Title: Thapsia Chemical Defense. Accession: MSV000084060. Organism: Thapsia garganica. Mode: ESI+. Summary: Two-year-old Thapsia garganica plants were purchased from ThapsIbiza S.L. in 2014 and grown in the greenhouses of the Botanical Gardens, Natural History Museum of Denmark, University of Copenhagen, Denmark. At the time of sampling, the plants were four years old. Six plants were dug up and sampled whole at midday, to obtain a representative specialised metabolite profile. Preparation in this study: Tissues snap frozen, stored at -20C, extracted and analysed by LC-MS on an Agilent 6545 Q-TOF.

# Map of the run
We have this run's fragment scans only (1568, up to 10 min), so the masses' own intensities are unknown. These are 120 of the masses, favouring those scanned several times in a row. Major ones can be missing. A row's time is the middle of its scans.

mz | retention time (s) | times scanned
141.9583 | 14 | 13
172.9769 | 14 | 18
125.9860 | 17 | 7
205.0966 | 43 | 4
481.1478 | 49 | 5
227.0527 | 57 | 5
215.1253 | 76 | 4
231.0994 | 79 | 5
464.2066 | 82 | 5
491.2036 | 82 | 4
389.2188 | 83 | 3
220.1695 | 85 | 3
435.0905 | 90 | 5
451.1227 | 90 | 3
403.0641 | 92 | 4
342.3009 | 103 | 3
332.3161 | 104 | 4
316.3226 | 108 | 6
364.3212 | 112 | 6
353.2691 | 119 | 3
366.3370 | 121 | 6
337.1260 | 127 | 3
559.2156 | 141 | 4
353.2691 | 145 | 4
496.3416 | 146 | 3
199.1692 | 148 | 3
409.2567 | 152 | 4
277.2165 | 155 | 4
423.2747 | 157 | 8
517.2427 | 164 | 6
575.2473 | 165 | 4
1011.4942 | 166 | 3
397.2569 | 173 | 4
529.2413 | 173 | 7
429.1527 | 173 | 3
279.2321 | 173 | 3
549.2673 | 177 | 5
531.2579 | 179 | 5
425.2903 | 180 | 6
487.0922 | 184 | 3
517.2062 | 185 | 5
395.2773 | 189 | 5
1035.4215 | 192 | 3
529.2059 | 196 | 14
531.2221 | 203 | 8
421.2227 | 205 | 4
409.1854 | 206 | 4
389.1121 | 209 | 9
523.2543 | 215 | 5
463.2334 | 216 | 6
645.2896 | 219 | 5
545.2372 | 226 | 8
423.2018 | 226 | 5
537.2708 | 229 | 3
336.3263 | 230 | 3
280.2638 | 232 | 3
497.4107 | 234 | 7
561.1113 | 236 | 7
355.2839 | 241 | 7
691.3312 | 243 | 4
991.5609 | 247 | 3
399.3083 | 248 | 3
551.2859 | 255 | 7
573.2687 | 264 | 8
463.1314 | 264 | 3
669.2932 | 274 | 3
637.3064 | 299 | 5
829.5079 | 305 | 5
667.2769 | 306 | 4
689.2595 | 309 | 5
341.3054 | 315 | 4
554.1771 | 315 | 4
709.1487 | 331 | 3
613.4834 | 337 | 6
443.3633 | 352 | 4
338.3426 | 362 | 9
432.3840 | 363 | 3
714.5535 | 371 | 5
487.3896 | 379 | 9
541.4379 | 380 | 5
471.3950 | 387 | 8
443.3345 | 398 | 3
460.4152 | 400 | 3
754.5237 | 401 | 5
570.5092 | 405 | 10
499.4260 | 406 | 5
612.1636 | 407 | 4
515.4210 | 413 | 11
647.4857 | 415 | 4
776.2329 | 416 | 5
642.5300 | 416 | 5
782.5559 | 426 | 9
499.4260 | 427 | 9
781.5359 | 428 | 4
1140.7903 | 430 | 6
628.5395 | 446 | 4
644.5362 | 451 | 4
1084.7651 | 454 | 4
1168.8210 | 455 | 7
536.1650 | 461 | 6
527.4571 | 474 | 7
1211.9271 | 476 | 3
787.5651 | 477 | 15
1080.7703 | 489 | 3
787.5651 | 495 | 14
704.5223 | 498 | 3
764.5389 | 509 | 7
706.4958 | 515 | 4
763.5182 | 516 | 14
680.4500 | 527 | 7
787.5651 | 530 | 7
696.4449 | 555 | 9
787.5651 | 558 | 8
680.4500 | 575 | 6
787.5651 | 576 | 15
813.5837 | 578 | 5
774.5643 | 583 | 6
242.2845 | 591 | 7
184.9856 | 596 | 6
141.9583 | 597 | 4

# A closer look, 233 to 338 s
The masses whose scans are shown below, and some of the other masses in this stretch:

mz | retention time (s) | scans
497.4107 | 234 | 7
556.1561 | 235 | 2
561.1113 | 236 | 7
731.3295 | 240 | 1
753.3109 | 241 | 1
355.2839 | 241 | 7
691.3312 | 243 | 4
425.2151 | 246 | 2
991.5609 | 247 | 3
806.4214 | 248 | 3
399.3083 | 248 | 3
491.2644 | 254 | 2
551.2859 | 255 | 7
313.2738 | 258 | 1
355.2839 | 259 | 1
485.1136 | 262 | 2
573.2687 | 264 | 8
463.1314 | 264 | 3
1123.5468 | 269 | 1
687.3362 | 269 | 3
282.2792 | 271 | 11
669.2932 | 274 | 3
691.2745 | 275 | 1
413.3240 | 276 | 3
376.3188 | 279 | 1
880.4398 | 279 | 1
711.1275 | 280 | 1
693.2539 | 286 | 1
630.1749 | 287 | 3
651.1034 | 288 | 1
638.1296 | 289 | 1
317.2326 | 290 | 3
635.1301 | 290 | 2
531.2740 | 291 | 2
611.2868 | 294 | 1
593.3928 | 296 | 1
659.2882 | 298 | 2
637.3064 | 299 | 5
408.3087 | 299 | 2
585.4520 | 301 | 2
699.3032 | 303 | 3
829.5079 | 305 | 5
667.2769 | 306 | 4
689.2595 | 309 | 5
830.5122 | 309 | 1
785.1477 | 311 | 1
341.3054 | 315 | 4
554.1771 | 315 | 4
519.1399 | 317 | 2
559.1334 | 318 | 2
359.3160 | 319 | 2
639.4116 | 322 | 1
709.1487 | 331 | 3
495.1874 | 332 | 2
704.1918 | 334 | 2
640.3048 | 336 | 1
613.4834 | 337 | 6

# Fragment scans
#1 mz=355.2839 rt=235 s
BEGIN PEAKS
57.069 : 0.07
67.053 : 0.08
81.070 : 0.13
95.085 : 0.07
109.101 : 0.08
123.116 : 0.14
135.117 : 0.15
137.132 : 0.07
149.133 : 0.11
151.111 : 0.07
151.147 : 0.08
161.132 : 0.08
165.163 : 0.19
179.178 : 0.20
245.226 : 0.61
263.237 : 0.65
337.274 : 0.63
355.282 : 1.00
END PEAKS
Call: MG 18:2, C21H38O4, [M+H]+ (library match).
Fragment ions:
- 81.070 = C6H9+
- 95.085 = C7H11+
- 109.101 = C8H13+
- 123.116 = C9H15+
- 135.117 = C10H15+
- 137.132 = C10H17+
- 149.133 = C11H17+
- 151.111 = C10H15O+
- 151.147 = C11H19+
- 161.132 = C12H17+
- 165.163 = C12H21+
- 179.178 = C13H23+
- 245.226 = C18H29+
- 263.237 = C18H31O+
- 337.274 = C21H37O3+
- 355.282 = C21H39O4+ precursor

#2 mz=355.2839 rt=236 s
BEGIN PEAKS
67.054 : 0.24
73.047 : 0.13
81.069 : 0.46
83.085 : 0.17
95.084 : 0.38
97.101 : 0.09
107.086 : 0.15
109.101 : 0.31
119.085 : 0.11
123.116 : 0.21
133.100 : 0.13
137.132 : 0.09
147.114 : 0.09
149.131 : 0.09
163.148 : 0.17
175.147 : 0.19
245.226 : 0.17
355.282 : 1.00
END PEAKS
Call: Likely formula C21H38O4 ([M+H]+, ion C21H39O4+).
Fragment ions:
- 67.054 = C5H7+
- 81.069 = C6H9+
- 83.085 = C6H11+
- 97.101 = C7H13+
- 107.086 = C8H11+
- 109.101 = C8H13+
- 119.085 = C9H11+
- 123.116 = C9H15+
- 137.132 = C10H17+
- 163.148 = C12H19+
- 245.226 = C18H29+
- 355.282 = C21H39O4+ precursor

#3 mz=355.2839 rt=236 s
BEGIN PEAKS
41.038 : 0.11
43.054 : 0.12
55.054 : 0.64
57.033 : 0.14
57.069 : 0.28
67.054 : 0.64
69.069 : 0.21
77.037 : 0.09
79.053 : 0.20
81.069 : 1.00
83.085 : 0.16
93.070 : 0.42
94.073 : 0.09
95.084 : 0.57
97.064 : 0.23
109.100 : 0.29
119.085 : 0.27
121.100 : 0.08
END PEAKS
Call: Level 3: C21H38O4 | [M+H]+ | MG 18:2 or isomer. Double-bond position and branching are not determined.
Fragment ions:
- 55.054 = C4H7+
- 57.033 = C3H5O+
- 57.069 = C4H9+
- 67.054 = C5H7+
- 69.069 = C5H9+
- 79.053 = C6H7+
- 81.069 = C6H9+
- 83.085 = C6H11+
- 93.070 = C7H9+
- 97.064 = C6H9O+
- 109.100 = C8H13+
- 119.085 = C9H11+
- 121.100 = C9H13+

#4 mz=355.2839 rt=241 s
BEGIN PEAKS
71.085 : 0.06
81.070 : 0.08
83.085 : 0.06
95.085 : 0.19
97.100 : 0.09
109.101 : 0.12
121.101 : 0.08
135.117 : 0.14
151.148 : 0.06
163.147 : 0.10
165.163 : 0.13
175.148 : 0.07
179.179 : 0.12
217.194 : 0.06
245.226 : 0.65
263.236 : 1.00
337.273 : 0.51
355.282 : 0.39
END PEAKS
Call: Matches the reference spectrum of MG 18:2: C21H38O4, ion [M+H]+. The chain is known only by its carbons and double bonds.
Fragment ions:
- 81.070 = C6H9+
- 83.085 = C6H11+
- 95.085 = C7H11+
- 97.100 = C7H13+
- 109.101 = C8H13+
- 121.101 = C9H13+
- 135.117 = C10H15+
- 151.148 = C11H19+
- 163.147 = C12H19+
- 165.163 = C12H21+
- 175.148 = C13H19+
- 179.179 = C13H23+
- 245.226 = C18H29+
- 263.236 = C18H31O+
- 337.273 = C21H37O3+
- 355.282 = C21H39O4+ precursor

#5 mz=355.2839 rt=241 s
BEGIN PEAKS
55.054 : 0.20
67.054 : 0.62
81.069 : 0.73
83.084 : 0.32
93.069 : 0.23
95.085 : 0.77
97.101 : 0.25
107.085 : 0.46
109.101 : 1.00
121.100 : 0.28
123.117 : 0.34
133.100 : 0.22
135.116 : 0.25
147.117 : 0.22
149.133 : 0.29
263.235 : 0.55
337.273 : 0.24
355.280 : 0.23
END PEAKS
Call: Likely formula C21H38O4 ([M+H]+, ion C21H39O4+).
Fragment ions:
- 55.054 = C4H7+
- 67.054 = C5H7+
- 81.069 = C6H9+
- 93.069 = C7H9+
- 95.085 = C7H11+
- 97.101 = C7H13+
- 107.085 = C8H11+
- 109.101 = C8H13+
- 121.100 = C9H13+
- 123.117 = C9H15+
- 133.100 = C10H13+
- 135.116 = C10H15+
- 147.117 = C11H15+
- 149.133 = C11H17+
- 337.273 = C21H37O3+
- 355.280 = C21H39O4+ precursor

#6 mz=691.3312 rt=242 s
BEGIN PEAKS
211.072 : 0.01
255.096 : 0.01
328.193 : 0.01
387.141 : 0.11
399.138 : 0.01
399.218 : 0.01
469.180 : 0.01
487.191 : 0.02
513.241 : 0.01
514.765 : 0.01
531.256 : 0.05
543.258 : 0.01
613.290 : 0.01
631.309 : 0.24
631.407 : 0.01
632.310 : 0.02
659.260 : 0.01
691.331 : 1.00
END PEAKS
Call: Tentatively CC=C(C)C(=O)OC1C(C)=C2C(C1OC(=O)CCCCCCC)C(C)(OC(C)=O)CC(OC(=O)CCC)C(O)(C(C)(O)C(=O)O)C2O (C34H52O13, [M+Na]+).
Fragment ions:
- 387.141 = C19H24NaO7+
- 487.191 = C24H32NaO9+
- 691.331 = C34H52NaO13+ precursor
Structure candidates for C34H52O13 [M+Na]+, most likely first:
- CC=C(C)C(=O)OC1C(C)=C2C(C1OC(=O)CCCCCCC)C(C)(OC(C)=O)CC(OC(=O)CCC)C(O)(C(C)(O)C(=O)O)C2O 0.64
- something else 0.36

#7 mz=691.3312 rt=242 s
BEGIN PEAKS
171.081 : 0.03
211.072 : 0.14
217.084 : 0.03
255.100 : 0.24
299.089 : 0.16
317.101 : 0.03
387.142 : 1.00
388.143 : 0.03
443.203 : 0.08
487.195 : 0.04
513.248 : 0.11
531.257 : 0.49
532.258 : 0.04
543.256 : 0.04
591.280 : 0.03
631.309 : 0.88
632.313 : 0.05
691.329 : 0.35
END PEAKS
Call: Tentatively CC=C(C)C(=O)OC1C(C)=C2C(C1OC(=O)CCCCCCC)C(C)(OC(C)=O)CC(OC(=O)CCC)C(O)(C(C)(O)C(=O)O)C2O (C34H52O13, [M+Na]+).
Fragment ions:
- 211.072 = C12H12NaO2+
- 255.100 = C14H16NaO3+
- 299.089 = C15H16NaO5+
- 443.203 = C23H32NaO7+
- 543.256 = C28H40NaO9+
- 691.329 = C34H52NaO13+ precursor
Structure candidates for C34H52O13 [M+Na]+, most likely first:
- CC=C(C)C(=O)OC1C(C)=C2C(C1OC(=O)CCCCCCC)C(C)(OC(C)=O)CC(OC(=O)CCC)C(O)(C(C)(O)C(=O)O)C2O 0.65
- something else 0.35

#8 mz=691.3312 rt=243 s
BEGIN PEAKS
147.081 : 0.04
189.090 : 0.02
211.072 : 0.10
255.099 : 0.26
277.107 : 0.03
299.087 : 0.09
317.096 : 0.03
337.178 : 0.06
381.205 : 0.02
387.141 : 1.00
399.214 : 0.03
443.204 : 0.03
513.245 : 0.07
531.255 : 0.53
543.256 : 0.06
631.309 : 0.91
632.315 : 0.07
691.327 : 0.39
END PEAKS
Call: Tentatively CC=C(C)C(=O)OC1C(C)=C2C(C1OC(=O)CCCCCCC)C(C)(OC(C)=O)CC(OC(=O)CCC)C(O)(C(C)(O)C(=O)O)C2O (C34H52O13, [M+Na]+).
Fragment ions:
- 211.072 = C12H12NaO2+
- 255.099 = C14H16NaO3+
- 299.087 = C15H16NaO5+
- 337.178 = C20H26NaO3+
- 387.141 = C19H24NaO7+
- 513.245 = C27H38NaO8+
- 531.255 = C27H40NaO9+
- 543.256 = C28H40NaO9+
- 631.309 = C32H48NaO11+
- 691.327 = C34H52NaO13+ precursor
Structure candidates for C34H52O13 [M+Na]+, most likely first:
- CC=C(C)C(=O)OC1C(C)=C2C(C1OC(=O)CCCCCCC)C(C)(OC(C)=O)CC(OC(=O)CCC)C(O)(C(C)(O)C(=O)O)C2O 0.65
- something else 0.35

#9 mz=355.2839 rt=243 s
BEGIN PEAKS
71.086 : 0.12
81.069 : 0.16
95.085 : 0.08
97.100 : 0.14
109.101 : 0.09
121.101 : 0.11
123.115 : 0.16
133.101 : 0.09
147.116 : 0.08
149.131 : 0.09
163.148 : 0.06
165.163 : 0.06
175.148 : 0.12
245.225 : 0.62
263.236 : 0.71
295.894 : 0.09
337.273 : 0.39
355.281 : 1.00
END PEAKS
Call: [M+H]+ of C21H38O4. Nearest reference: MG 18:2; the fit is partial.
Fragment ions:
- 95.085 = C7H11+
- 97.100 = C7H13+
- 109.101 = C8H13+
- 121.101 = C9H13+
- 133.101 = C10H13+
- 147.116 = C11H15+
- 149.131 = C11H17+
- 163.148 = C12H19+
- 165.163 = C12H21+
- 175.148 = C13H19+
- 245.225 = C18H29+
- 263.236 = C18H31O+
- 337.273 = C21H37O3+
- 355.281 = C21H39O4+ precursor

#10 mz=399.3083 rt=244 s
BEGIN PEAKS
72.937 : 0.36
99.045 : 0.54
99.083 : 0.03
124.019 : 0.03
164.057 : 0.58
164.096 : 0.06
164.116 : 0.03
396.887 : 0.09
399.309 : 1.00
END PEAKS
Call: Tentative composition C21H44NaO5+. Another ion of the same compound would help confirm this.

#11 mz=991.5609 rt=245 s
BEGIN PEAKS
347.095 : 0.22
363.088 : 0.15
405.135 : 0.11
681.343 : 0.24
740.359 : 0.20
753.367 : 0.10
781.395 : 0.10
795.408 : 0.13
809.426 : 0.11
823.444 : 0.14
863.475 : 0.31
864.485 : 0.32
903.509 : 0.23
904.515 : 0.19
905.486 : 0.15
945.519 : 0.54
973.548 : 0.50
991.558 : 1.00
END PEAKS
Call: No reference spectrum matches. Formula: undetermined. Neutral losses: H2O to 973.548.

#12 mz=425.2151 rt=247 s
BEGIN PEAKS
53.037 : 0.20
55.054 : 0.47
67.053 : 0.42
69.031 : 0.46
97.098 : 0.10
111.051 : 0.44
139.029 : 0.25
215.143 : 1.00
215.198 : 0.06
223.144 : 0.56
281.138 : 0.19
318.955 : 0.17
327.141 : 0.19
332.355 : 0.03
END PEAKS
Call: Tentative composition C20H34NaO8+.
Fragment ions:
- 55.054 = C4H7+
- 69.031 = C2H6NaO+
- 215.143 = C15H19O+
- 281.138 = C15H21O5+
- 327.141 = C14H24NaO7+

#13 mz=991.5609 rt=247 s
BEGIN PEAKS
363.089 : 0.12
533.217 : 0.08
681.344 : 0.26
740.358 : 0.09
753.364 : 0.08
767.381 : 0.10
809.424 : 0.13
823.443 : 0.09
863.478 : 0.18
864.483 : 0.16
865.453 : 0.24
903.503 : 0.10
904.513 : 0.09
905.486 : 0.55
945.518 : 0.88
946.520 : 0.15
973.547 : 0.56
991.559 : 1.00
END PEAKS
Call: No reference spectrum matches. Formula: undetermined. Neutral losses: H2O to 973.547, C2H6O to 945.518.

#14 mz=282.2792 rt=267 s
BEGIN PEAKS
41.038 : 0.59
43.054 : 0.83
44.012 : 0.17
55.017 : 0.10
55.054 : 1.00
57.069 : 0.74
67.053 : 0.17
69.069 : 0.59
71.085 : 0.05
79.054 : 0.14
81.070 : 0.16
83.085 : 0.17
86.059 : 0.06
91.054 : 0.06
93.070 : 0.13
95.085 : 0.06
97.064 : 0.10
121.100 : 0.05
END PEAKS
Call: Likely formula C18H35NO ([M+H]+, ion C18H36NO+).
Fragment ions:
- 41.038 = C3H5+
- 43.054 = C3H7+
- 44.012 = CH2NO+
- 55.017 = C3H3O+
- 55.054 = C4H7+
- 57.069 = C4H9+
- 67.053 = C5H7+
- 69.069 = C5H9+
- 71.085 = C5H11+
- 79.054 = C6H7+
- 81.070 = C6H9+
- 83.085 = C6H11+
- 86.059 = C4H8NO+
- 91.054 = C7H7+
- 93.070 = C7H9+
- 95.085 = C7H11+
- 97.064 = C6H9O+

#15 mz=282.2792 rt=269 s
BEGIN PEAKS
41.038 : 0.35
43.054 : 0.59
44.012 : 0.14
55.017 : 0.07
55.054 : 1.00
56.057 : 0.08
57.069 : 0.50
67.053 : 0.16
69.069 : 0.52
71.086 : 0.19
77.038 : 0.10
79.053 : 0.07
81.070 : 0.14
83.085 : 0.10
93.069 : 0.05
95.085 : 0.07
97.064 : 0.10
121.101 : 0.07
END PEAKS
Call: Likely formula C18H35NO ([M+H]+, ion C18H36NO+).
Fragment ions:
- 41.038 = C3H5+
- 43.054 = C3H7+
- 44.012 = CH2NO+
- 55.017 = C3H3O+
- 55.054 = C4H7+
- 57.069 = C4H9+
- 67.053 = C5H7+
- 69.069 = C5H9+
- 71.086 = C5H11+
- 77.038 = C6H5+
- 79.053 = C6H7+
- 81.070 = C6H9+
- 83.085 = C6H11+
- 93.069 = C7H9+
- 95.085 = C7H11+
- 97.064 = C6H9O+
- 121.101 = C9H13+

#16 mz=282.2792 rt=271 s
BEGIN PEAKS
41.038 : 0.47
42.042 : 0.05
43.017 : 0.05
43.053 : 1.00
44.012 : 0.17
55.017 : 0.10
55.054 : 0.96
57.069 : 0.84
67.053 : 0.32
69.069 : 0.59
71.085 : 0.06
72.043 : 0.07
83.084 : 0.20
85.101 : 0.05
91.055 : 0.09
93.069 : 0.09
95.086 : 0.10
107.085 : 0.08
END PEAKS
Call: Likely formula C18H35NO ([M+H]+, ion C18H36NO+).
Fragment ions:
- 41.038 = C3H5+
- 43.017 = C2H3O+
- 43.053 = C3H7+
- 44.012 = CH2NO+
- 55.017 = C3H3O+
- 55.054 = C4H7+
- 57.069 = C4H9+
- 67.053 = C5H7+
- 69.069 = C5H9+
- 71.085 = C5H11+
- 85.101 = C6H13+
- 91.055 = C7H7+
- 93.069 = C7H9+
- 95.086 = C7H11+
- 107.085 = C8H11+

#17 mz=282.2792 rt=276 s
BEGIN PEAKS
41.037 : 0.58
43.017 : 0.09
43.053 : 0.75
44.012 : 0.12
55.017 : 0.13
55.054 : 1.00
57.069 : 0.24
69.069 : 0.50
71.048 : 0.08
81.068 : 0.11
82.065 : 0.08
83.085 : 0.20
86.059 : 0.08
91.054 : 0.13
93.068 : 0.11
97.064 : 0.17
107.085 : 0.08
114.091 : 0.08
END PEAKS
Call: Likely formula C18H35NO ([M+H]+, ion C18H36NO+).
Fragment ions:
- 43.053 = C3H7+
- 44.012 = CH2NO+
- 55.017 = C3H3O+
- 55.054 = C4H7+
- 69.069 = C5H9+
- 71.048 = C4H7O+
- 82.065 = C5H8N+
- 83.085 = C6H11+
- 86.059 = C4H8NO+
- 91.054 = C7H7+
- 97.064 = C6H9O+
- 107.085 = C8H11+
- 114.091 = C6H12NO+

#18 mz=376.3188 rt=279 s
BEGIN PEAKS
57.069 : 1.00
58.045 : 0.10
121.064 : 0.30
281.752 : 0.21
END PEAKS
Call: Ion formula C22H43NNaO2+; adduct and structure open. Another ion of the same compound would help confirm this.
Fragment ions:
- 57.069 = C4H9+
- 121.064 = C8H9O+

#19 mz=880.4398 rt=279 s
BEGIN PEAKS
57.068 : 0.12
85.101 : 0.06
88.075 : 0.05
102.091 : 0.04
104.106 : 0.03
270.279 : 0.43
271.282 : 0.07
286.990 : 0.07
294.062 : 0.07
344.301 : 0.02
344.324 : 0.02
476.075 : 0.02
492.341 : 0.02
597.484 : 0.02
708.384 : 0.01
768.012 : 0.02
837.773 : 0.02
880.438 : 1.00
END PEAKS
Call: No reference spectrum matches. Formula: undetermined. Small ions: 102.091 C5H12NO+, 85.101 C6H13+.

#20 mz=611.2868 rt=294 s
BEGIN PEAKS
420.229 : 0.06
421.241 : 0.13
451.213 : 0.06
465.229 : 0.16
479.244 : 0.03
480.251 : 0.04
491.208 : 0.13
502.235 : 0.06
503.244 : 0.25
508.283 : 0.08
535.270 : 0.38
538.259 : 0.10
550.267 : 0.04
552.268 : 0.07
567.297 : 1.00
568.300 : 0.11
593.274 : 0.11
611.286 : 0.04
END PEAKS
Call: Likely formula C35H38N4O6 ([M+H]+, ion C35H39N4O6+).
Fragment ions:
- 421.241 = C30H31NO+•
- 503.244 = C32H31N4O2+
- 508.283 = C34H38NO3+
- 535.270 = C33H35N4O3+
- 538.259 = C34H36NO5+
- 550.267 = C34H36N3O4+
- 567.297 = C34H39N4O4+
- 593.274 = C35H37N4O5+
- 611.286 = C35H39N4O6+ precursor
Structure candidates for C35H38N4O6 [M+H]+, most likely first:
- CCC1c2cc3[nH]c4c(c3C)C(=O)C(C(=O)O)c4c3nc(cc4[nH]c(cc(n2)C1C)c(C(C)=O)c4C)C(C)C3CCC(=O)OC 0.19
- CCC1c2cc3[nH]c4c(c3C)C(=O)C(C(=O)OC)c4c3nc(cc4[nH]c(cc(n2)C1C)c(C(C)=O)c4C)C(C)C3CCC(=O)O 0.04
- something else 0.77

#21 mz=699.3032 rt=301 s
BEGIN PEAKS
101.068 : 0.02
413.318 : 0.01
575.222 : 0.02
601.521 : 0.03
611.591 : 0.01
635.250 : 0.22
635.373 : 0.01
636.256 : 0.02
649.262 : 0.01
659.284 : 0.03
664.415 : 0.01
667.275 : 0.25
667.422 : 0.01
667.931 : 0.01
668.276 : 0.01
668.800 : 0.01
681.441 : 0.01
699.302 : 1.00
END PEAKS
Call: Likely formula C38H42N4O9 ([M+H]+, ion C38H43N4O9+).
Fragment ions:
- 635.250 = C36H35N4O7+
- 659.284 = C36H41N3O9+•
- 667.275 = C37H39N4O8+
- 699.302 = C38H43N4O9+ precursor
Structure candidates for C38H42N4O9 [M+H]+, most likely first:
- COC(=O)CCC1=C(CC(=O)OC)c2cc3[nH]c(cc4nc(cc5[nH]c(cc1n2)c(CCC(=O)OC)c5CC(=O)OC)C(C)(C)C4=O)c(C)c3C 0.10
- COC(=O)CCC1=C(CC(=O)OC)c2cc3[nH]c(cc4nc(cc5[nH]c(cc1n2)c(CCC(=O)OC)c5CC(=O)OC)C(=O)C4(C)C)c(C)c3C 0.08
- CCc1c(C)c2cc3[nH]c(cc4nc(c(C(C(=O)OC)C(=O)OC)c5nc(cc1[nH]2)C(C)=C5C(=O)OC)C(CCC(=O)OC)C4C)c(C)c3C=O (in silico) 0.04
- something else 0.78

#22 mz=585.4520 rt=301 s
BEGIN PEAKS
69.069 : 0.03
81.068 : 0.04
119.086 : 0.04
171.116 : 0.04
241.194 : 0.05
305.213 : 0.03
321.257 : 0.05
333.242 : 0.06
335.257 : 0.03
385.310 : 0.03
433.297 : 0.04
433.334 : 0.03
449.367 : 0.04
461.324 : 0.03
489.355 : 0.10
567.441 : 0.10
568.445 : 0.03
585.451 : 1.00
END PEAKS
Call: Ion formula C37H61O5+; adduct and structure open.
Fragment ions:
- 69.069 = C5H9+
- 119.086 = C9H11+
- 171.116 = C13H15+
- 241.194 = C18H25+
- 321.257 = C24H33+
- 333.242 = C21H33O3+
- 335.257 = C21H35O3+
- 385.310 = C26H41O2+
- 461.324 = C28H45O5+
- 489.355 = C30H49O5+
- 567.441 = C37H59O4+
- 585.451 = C37H61O5+ precursor

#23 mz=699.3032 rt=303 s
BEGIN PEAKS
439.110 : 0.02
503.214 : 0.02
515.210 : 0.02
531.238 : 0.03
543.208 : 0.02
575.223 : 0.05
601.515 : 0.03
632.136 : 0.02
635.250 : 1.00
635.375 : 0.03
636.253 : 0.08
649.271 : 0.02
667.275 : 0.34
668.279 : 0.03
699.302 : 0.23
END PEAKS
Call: Likely formula C38H42N4O9 ([M+H]+, ion C38H43N4O9+). Class: Tetrapyrroles and derivatives.
Fragment ions:
- 635.250 = C36H35N4O7+
- 667.275 = C37H39N4O8+
- 699.302 = C38H43N4O9+ precursor
Structure candidates for C38H42N4O9 [M+H]+, most likely first:
- COC(=O)CCC1=C(CC(=O)OC)c2cc3[nH]c(cc4nc(cc5[nH]c(cc1n2)c(CCC(=O)OC)c5CC(=O)OC)C(C)(C)C4=O)c(C)c3C 0.10
- COC(=O)CCC1=C(CC(=O)OC)c2cc3[nH]c(cc4nc(cc5[nH]c(cc1n2)c(CCC(=O)OC)c5CC(=O)OC)C(=O)C4(C)C)c(C)c3C 0.08
- CCc1c(C)c2cc3[nH]c(cc4nc(c(C(C(=O)OC)C(=O)OC)c5nc(cc1[nH]2)C(C)=C5C(=O)OC)C(CCC(=O)OC)C4C)c(C)c3C=O (in silico) 0.04
- something else 0.78

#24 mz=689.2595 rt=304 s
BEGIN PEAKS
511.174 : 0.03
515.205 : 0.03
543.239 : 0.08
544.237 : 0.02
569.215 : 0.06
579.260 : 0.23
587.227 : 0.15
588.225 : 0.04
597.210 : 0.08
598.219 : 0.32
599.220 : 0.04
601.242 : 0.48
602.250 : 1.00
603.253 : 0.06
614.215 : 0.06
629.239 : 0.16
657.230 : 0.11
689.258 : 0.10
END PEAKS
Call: Likely formula C37H38N4O8 ([M+Na]+, ion C37H38N4NaO8+). Another ion of the same compound would help confirm this.
Fragment ions:
- 543.239 = C34H31N4O3+
- 579.260 = C34H35N4O5+
- 597.210 = C34H30N4NaO5+
- 614.215 = C36H33NNaO7+
- 629.239 = C37H33N4O6+
- 657.230 = C36H34N4NaO7+
- 689.258 = C37H38N4NaO8+ precursor

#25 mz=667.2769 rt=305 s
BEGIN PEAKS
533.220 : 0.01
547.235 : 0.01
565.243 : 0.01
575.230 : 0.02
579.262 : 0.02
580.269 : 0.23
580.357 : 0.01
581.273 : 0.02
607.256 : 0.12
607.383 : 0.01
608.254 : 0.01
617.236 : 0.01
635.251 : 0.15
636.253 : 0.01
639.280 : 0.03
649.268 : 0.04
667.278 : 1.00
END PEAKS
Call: Elutes with scan 24, and the two masses fit one molecule, C37H38N4O8, as [M+Na]+ there and [M+H]+ here. That would make the ion C37H39N4O8+.
Fragment ions:
- 580.269 = C36H38NO6+
- 635.251 = C36H35N4O7+
- 639.280 = C36H39N4O7+
- 667.278 = C37H39N4O8+ precursor

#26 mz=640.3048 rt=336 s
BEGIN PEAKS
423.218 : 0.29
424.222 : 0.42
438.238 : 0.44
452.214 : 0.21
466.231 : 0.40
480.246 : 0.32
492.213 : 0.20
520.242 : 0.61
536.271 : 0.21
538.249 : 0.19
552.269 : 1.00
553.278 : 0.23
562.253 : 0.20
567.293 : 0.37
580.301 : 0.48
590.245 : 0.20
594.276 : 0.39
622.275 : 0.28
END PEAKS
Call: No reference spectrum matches. Tentative formulas, best first: C34H46N3O7S+ 0.14.

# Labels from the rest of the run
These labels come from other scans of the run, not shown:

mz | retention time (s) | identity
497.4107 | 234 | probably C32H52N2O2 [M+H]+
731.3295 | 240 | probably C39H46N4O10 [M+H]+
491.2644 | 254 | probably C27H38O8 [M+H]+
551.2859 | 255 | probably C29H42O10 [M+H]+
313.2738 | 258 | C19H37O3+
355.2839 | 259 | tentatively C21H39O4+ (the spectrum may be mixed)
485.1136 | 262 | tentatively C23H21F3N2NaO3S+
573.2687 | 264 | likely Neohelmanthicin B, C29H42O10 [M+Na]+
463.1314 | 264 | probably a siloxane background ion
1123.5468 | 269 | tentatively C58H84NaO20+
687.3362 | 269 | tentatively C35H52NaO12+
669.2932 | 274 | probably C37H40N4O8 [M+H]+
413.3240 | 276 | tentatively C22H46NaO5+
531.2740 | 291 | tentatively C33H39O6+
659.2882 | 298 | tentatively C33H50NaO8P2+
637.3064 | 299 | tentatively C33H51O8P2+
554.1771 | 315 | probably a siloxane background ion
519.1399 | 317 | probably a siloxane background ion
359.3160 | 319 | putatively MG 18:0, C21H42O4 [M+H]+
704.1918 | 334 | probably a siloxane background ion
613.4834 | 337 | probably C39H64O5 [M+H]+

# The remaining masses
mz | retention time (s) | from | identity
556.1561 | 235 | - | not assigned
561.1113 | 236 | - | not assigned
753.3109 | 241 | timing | probably [M+Na]+ of the molecule that gives 731.3295 (C39H46N4O10)
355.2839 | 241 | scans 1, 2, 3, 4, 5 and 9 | putatively MG 18:2, C21H38O4 [M+H]+
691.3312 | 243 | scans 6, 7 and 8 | tentatively CC=C(C)C(=O)OC1C(C)=C2C(C1OC(=O)CCCCCCC)C(C)(OC(C)=O)CC(OC(=O)CCC)C(O)(C(C)(O)C(=O)O)C2O, C34H52O13 [M+Na]+
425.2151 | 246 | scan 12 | tentatively C20H34NaO8+
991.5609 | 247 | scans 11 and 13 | not assigned
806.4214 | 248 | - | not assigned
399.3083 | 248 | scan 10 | tentatively C21H44NaO5+
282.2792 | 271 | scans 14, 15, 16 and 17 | probably C18H35NO [M+H]+
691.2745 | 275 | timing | probably [M+Na]+ of the molecule that gives 669.2932 (C37H40N4O8)
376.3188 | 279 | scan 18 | probably C22H43NNaO2+
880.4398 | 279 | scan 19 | not assigned
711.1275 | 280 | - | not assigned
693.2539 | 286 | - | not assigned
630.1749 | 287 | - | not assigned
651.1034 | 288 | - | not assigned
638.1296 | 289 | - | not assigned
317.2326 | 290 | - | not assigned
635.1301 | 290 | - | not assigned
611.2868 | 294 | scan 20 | probably C35H38N4O6 [M+H]+
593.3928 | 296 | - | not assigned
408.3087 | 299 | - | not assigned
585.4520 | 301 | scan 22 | C37H61O5+
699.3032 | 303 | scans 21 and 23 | probably C38H42N4O9 [M+H]+
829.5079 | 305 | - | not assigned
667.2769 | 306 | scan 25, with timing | probably [M+H]+ of the molecule that gives 689.2595 (C37H38N4O8)
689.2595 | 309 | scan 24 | probably C37H38N4O8 [M+Na]+
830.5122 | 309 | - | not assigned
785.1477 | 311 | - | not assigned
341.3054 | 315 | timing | probably [M+H-H2O]+ of the molecule that gives 359.3160 (putatively MG 18:0)
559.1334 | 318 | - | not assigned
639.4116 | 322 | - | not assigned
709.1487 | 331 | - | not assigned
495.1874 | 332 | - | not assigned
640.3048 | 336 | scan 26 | not assigned

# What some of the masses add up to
- At 240 s, 2 masses probably come from one molecule, C39H46N4O10: 731.3295 [M+H]+ and 753.3109 [M+Na]+.
- At 274 s, 2 masses probably come from one molecule, C37H40N4O8: 669.2932 [M+H]+ and 691.2745 [M+Na]+.
- At 309 s, 2 masses probably come from one molecule, C37H38N4O8: 689.2595 [M+Na]+ and 667.2769 [M+H]+.
- At 319 s, 2 masses probably come from one molecule, putatively MG 18:0 (C21H42O4): 359.3160 [M+H]+ and 341.3054 [M+H-H2O]+.